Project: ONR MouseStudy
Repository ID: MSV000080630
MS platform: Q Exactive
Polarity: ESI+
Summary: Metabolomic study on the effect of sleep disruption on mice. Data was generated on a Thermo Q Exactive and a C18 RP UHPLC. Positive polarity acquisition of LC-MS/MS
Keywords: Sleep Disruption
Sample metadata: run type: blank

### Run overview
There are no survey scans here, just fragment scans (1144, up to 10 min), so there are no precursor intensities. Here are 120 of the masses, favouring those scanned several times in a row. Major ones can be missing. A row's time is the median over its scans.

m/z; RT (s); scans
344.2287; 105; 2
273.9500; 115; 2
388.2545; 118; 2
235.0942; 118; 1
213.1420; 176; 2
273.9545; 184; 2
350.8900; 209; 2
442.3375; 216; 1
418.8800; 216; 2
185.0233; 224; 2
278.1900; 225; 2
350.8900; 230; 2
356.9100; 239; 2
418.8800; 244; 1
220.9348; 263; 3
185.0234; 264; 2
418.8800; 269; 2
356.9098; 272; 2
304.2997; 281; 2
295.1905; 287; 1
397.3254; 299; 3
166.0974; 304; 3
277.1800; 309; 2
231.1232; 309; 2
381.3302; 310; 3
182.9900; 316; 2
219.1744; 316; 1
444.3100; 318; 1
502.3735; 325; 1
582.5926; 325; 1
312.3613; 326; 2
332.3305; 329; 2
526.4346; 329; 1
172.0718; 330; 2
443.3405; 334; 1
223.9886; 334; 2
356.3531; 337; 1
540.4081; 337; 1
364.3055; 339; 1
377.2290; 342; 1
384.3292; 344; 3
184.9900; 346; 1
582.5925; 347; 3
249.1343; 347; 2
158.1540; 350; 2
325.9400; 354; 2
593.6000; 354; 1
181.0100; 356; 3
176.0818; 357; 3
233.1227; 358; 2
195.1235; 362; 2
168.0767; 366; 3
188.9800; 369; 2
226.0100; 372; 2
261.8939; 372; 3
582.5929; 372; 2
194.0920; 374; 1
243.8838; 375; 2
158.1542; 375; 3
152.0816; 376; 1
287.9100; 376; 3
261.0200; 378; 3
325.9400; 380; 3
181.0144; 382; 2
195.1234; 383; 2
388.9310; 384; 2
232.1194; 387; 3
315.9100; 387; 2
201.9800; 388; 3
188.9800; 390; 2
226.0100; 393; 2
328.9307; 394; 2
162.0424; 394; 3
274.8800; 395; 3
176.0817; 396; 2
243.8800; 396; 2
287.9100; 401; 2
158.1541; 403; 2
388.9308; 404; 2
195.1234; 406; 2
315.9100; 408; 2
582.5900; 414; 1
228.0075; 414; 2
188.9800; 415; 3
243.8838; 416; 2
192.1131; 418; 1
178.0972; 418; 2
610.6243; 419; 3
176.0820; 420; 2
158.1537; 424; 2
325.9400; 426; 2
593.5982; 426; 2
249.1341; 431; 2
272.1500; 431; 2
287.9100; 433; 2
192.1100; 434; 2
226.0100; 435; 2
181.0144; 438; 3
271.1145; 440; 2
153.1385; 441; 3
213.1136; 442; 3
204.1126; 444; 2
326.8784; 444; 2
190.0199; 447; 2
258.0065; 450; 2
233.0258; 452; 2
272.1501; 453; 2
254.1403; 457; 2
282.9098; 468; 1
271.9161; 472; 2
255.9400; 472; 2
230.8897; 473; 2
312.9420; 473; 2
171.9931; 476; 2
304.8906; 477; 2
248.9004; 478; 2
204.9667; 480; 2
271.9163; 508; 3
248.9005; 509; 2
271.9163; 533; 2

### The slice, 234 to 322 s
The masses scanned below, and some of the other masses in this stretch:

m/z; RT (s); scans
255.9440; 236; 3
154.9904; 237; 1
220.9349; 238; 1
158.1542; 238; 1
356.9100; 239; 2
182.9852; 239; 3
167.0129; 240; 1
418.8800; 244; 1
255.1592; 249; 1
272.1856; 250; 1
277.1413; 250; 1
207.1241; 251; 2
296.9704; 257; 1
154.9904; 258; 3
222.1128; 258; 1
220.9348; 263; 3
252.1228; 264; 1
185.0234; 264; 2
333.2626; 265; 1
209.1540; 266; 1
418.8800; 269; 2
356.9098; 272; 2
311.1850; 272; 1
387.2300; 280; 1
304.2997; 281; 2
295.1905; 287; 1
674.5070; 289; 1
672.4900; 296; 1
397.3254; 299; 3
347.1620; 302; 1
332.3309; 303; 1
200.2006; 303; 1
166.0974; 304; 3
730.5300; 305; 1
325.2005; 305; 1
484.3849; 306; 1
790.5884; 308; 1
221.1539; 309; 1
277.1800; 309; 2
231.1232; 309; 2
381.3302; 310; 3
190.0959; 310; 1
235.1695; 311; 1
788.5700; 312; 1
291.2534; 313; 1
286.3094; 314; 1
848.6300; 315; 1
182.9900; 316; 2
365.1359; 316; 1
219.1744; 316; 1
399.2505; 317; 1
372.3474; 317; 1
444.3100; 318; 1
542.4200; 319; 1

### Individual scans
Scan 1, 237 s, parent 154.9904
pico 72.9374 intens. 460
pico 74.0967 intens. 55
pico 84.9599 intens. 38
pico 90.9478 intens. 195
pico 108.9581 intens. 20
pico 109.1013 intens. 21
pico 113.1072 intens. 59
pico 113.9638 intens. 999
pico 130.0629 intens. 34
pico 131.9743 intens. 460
Likely inorganic or metal-containing ion. Confidence 0.80.

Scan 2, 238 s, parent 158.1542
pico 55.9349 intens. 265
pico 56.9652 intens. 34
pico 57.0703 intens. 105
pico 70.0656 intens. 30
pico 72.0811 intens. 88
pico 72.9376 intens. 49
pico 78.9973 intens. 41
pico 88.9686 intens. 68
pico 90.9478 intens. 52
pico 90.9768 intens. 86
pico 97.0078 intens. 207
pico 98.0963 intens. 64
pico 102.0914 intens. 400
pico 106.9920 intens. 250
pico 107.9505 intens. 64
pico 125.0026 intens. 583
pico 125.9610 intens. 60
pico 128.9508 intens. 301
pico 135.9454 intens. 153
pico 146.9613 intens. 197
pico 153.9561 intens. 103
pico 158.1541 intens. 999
Neutral losses: C4H8 to 102.0914. Ion C9H20NO+, likely [M+H]+ of C9H19NO; structure open. Some main peaks are unassigned, so the spectrum may be mixed.

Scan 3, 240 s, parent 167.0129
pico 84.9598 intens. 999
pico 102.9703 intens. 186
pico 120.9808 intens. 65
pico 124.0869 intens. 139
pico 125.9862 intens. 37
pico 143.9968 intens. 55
Likely inorganic or metal-containing ion. Confidence 0.80.

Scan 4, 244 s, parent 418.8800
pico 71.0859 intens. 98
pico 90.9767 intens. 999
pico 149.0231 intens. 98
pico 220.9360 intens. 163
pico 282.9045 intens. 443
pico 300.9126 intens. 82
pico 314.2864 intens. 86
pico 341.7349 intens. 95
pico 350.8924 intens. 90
Likely inorganic or metal-containing ion. Confidence 0.80.

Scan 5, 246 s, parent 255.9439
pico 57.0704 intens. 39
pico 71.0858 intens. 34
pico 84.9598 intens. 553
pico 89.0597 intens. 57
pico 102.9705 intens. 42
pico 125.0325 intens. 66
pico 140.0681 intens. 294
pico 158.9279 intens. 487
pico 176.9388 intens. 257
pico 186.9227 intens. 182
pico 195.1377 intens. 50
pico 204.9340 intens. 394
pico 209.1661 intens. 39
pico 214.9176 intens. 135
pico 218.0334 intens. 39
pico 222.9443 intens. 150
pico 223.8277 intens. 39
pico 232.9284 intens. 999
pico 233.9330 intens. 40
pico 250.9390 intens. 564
Likely inorganic or metal-containing ion. Confidence 0.80.

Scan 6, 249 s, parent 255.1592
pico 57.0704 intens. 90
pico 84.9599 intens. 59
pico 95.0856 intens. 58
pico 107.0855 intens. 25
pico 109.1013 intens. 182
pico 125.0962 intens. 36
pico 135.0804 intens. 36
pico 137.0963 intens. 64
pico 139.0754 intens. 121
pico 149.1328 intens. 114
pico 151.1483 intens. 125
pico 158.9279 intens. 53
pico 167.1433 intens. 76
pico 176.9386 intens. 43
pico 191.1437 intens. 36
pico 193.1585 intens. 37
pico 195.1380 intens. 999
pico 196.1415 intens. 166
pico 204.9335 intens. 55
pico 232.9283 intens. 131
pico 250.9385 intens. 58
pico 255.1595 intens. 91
Neutral losses: C2H4O2 to 195.1380, C6H10O4 to 109.1013. Ion C14H23O4+, likely [M+H]+ of C14H22O4; structure open. Confidence 0.89.

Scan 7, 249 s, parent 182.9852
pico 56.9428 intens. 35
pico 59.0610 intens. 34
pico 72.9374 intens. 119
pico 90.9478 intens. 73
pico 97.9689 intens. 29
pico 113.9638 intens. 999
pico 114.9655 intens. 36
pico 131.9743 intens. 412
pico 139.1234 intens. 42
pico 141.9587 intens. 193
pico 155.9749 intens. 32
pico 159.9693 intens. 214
Likely inorganic or metal-containing ion. Confidence 0.80.

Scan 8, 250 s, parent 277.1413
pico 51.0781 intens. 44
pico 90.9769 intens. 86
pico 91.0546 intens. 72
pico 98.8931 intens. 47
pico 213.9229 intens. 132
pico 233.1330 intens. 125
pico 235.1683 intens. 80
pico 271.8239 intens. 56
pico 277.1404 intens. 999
Elutes with scan 6, and the two masses fit one molecule, C14H22O4, as [M+H]+ there and [M+Na]+ here. That would make the ion C14H22NaO4+.

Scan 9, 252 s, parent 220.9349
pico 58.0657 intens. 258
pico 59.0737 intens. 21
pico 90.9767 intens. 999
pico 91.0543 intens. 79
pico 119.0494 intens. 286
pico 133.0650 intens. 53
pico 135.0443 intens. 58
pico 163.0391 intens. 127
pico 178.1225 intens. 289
No formula scored well. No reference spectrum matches.

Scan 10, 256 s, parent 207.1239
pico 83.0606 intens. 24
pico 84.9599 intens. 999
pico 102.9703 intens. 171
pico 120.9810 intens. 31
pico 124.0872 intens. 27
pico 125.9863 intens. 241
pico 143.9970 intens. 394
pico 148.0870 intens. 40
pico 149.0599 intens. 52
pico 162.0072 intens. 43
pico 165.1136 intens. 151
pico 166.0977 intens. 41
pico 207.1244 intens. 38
Neutral losses: C2H2O to 165.1136. Best ion formula, uncertain: C10H15N4O+. The call may need more than this one scan. Some main peaks are unassigned, so the spectrum may be mixed.

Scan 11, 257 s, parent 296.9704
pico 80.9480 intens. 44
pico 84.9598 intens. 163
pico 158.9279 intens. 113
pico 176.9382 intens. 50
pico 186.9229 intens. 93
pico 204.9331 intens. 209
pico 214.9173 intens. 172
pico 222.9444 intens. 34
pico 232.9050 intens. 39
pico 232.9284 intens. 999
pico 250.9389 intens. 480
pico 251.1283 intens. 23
Likely inorganic or metal-containing ion. Confidence 0.80.

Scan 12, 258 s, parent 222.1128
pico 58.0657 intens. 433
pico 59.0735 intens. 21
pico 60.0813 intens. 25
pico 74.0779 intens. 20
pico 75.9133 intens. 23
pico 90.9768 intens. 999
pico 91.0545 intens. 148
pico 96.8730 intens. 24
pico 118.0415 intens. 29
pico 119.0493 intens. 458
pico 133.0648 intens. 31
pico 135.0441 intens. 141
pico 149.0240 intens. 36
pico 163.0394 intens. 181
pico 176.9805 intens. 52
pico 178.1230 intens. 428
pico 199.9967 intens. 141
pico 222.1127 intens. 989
Neutral losses: CO2 to 178.1230, C3H9N to 163.0394. Composition C12H16NO3+; not identified further. Confidence 1.00.
Chance of each structure for C12H16NO3 [M]+:
C[N+](C)(C)CC(=O)c1ccc(C(=O)O)cc1 (in silico): 9%
C[N+](C)(C)C(C(=O)O)C(=O)c1ccccc1 (in silico): 7%
something else: 84%

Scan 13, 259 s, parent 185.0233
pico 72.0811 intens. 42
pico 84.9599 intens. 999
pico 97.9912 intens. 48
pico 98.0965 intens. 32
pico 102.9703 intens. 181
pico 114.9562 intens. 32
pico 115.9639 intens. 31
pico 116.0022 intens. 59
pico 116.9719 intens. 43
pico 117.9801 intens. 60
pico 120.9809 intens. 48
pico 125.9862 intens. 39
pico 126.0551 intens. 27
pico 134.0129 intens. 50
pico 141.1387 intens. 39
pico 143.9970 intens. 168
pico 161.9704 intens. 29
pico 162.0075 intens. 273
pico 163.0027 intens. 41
Likely calcium adduct ion: CaC5H9N2O3+. Confidence 0.93.

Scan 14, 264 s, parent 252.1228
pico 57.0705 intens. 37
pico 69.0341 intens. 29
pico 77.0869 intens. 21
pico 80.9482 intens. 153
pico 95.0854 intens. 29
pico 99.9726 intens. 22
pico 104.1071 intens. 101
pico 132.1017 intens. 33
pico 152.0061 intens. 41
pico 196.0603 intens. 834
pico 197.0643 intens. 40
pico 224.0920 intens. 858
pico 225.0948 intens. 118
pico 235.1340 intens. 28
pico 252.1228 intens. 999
Neutral losses: C2H4 to 224.0920, C4H8 to 196.0603. [M+H]+ of C13H17NO4, probably CCOC(=O)c1cc(C(=O)OCC)c(C)nc1C. Confidence 0.74.
Chance of each structure for C13H17NO4 [M+H]+:
CCOC(=O)c1cc(C(=O)OCC)c(C)nc1C: 74%
something else: 26%

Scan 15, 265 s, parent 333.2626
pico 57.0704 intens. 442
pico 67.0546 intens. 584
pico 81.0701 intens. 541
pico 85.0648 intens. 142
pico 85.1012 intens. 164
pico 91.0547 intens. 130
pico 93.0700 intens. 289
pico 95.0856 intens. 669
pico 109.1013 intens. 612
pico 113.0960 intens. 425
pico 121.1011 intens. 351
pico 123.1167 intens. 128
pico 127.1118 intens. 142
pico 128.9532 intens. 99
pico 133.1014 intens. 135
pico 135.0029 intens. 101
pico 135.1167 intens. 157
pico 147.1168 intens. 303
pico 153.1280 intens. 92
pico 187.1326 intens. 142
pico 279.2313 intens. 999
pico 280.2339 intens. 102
Neutral losses: 3 H2O to 279.2313. Ion C18H37O5+, likely [M+H]+ of C18H36O5; structure open. Confidence 0.95. Likely class: Fatty Acyls.
Chance of each structure for C18H36O5 [M+H]+:
9,11,12-trihydroxyoctadecanoic acid, CCCCCCC(O)C(O)CC(O)CCCCCCCC(=O)O: 9%
10,11,12-trihydroxyoctadecanoic acid, CCCCCCC(O)C(O)C(O)CCCCCCCCC(=O)O: 6%
9,10,12-trihydroxyoctadecanoic acid, CCCCCCC(O)CC(O)C(O)CCCCCCCC(=O)O: 5%
something else: 80%

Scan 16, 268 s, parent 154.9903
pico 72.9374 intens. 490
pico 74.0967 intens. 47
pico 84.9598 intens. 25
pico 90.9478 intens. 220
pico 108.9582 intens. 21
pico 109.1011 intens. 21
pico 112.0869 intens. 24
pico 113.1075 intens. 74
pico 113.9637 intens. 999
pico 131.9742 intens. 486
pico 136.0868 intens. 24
Likely inorganic or metal-containing ion. Confidence 0.80.

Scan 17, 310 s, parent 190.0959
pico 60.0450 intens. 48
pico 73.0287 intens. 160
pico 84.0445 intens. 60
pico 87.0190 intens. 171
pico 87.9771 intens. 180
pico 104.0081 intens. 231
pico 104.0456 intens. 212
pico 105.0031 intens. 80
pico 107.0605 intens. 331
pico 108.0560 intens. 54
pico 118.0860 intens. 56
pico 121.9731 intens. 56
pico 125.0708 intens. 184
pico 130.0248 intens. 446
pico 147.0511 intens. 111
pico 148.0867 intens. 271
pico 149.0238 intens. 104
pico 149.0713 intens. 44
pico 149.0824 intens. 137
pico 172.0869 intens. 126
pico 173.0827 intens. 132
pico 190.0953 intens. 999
Fragments with one fitting formula: 118.0860 C5H12NO2+, 107.0605 C6H7N2+, 84.0445 C4H6NO+, 60.0450 C2H6NO+. No formula scored well. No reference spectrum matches.

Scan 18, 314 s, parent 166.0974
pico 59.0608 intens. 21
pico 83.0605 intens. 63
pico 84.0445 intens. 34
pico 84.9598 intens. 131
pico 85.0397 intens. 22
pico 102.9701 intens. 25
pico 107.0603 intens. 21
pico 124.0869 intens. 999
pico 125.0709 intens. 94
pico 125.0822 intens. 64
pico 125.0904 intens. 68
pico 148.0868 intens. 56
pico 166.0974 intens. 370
Neutral losses: C2H2O to 124.0869. Ion C8H12N3O+, likely [M+H]+ of C8H11N3O; structure open. Confidence 0.86.
Chance of each structure for C8H11N3O [M+H]+:
N-(2,4-diaminophenyl)acetamide, CC(=O)Nc1ccc(N)cc1N: 8%
CC(=O)Nc1cnc(C)nc1C (in silico): 5%
N-(2,5-dimethylpyrimidin-4-yl)acetamide, CC(=O)Nc1nc(C)ncc1C (in silico): 3%
something else: 84%

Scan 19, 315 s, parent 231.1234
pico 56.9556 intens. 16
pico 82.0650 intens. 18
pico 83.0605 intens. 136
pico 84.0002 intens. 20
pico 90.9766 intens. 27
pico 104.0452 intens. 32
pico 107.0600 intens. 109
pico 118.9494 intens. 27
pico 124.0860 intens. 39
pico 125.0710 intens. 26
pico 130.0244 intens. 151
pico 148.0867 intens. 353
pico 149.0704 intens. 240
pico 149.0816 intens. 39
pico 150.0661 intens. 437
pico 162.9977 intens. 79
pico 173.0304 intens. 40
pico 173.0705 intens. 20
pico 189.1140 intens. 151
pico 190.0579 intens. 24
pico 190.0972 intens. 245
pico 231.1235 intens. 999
Neutral losses: C2H2O to 189.1140. Best ion formula, uncertain: C12H15N4O+. A better scan would help confirm this. Confidence 0.89.

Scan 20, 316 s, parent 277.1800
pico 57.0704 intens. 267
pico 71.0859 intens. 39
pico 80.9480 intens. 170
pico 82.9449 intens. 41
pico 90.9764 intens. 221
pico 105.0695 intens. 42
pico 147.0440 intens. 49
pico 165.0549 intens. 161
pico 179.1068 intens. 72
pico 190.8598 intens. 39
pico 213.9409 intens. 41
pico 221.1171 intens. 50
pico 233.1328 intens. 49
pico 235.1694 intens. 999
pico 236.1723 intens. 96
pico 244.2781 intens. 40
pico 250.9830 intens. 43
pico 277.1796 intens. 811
Neutral losses: C2H2O to 235.1694. Ion C17H25O3+, likely [M+H]+ of C17H24O3; structure open. Confidence 0.75.
Chance of each structure for C17H24O3 [M+H]+:
(2,6-ditert-butyl-4-formylphenyl) acetate, CC(=O)Oc1c(C(C)(C)C)cc(C=O)cc1C(C)(C)C: 38%
(2,4-ditert-butyl-6-formylphenyl) acetate, CC(=O)Oc1c(C=O)cc(C(C)(C)C)cc1C(C)(C)C: 5%
(3,6-ditert-butyl-2-formylphenyl) acetate, CC(=O)Oc1c(C(C)(C)C)ccc(C(C)(C)C)c1C=O: 3%
CC(=O)OC=C1C=C(C(C)(C)C)C(=O)C(C(C)(C)C)=C1: 3%
something else: 51%

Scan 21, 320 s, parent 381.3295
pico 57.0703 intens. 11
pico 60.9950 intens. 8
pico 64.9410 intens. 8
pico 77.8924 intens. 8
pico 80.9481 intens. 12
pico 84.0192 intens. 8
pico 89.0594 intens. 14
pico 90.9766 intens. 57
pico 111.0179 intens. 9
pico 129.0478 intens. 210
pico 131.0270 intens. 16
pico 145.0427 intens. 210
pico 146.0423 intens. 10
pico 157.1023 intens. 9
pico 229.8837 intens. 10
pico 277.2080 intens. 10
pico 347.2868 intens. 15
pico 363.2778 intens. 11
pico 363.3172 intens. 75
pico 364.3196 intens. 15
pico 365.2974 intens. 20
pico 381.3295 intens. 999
Fragments with one fitting formula: 89.0594 C4H9O2+, 57.0703 C4H9+. No formula scored well. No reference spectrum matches.

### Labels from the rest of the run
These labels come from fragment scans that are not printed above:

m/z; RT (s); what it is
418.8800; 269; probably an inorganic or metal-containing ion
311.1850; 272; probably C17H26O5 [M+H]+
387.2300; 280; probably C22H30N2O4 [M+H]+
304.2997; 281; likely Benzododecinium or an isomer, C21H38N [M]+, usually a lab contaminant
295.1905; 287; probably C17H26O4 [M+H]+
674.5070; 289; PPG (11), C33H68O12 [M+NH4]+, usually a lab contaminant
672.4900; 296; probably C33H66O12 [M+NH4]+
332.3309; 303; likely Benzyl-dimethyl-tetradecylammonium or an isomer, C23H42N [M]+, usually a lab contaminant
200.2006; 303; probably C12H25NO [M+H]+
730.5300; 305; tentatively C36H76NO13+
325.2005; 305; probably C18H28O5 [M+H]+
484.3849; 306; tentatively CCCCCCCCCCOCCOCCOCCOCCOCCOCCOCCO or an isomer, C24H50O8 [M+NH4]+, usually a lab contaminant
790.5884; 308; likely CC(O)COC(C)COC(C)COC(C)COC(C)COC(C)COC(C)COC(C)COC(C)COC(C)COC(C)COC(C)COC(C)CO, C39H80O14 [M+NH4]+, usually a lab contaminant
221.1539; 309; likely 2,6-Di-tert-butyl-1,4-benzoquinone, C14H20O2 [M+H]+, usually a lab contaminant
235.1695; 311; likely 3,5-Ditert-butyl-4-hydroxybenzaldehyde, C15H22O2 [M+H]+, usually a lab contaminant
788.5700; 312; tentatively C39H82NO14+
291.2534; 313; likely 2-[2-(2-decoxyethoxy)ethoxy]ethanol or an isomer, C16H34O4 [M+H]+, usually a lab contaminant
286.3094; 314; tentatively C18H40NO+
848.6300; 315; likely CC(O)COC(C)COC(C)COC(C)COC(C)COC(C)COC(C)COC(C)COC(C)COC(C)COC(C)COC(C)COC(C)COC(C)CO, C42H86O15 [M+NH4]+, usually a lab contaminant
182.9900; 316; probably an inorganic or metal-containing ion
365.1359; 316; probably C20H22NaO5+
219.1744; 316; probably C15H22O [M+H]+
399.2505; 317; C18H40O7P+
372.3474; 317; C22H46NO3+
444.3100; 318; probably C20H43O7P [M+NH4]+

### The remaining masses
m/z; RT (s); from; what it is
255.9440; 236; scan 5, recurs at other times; probably an inorganic or metal-containing ion (perhaps background, or a peak's tail)
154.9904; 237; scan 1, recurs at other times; probably an inorganic or metal-containing ion (perhaps background, or a peak's tail)
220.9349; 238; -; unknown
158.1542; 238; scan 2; probably C9H19NO [M+H]+ (the spectrum may be mixed)
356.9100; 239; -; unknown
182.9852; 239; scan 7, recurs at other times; probably an inorganic or metal-containing ion (perhaps background, or a peak's tail)
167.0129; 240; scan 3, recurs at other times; probably an inorganic or metal-containing ion (perhaps background, or a peak's tail)
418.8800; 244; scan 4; probably an inorganic or metal-containing ion
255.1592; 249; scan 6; probably C14H22O4 [M+H]+
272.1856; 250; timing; probably [M+NH4]+ of the molecule that gives 255.1592 (C14H22O4)
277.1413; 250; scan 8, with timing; probably [M+Na]+ of the molecule that gives 255.1592 (C14H22O4)
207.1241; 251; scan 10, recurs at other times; tentatively C10H15N4O+ (the spectrum may be mixed) (perhaps background, or a peak's tail)
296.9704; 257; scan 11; probably an inorganic or metal-containing ion
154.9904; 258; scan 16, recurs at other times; probably an inorganic or metal-containing ion (perhaps background, or a peak's tail)
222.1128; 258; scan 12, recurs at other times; C12H16NO3+ (perhaps background, or a peak's tail)
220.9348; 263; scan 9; unknown
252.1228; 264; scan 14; likely CCOC(=O)c1cc(C(=O)OCC)c(C)nc1C, C13H17NO4 [M+H]+
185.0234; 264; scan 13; probably a calcium adduct ion
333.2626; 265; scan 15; probably C18H36O5 [M+H]+
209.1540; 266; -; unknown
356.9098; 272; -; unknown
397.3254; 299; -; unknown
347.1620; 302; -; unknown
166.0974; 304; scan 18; probably C8H11N3O [M+H]+
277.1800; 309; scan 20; probably C17H24O3 [M+H]+
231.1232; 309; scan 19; tentatively C12H15N4O+
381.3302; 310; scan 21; unknown
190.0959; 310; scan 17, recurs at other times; unknown (perhaps background, or a peak's tail)
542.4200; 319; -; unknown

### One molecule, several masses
- At 249 s, 3 masses probably come from one molecule, C14H22O4: 255.1592 [M+H]+, 277.1413 [M+Na]+ and 272.1856 [M+NH4]+.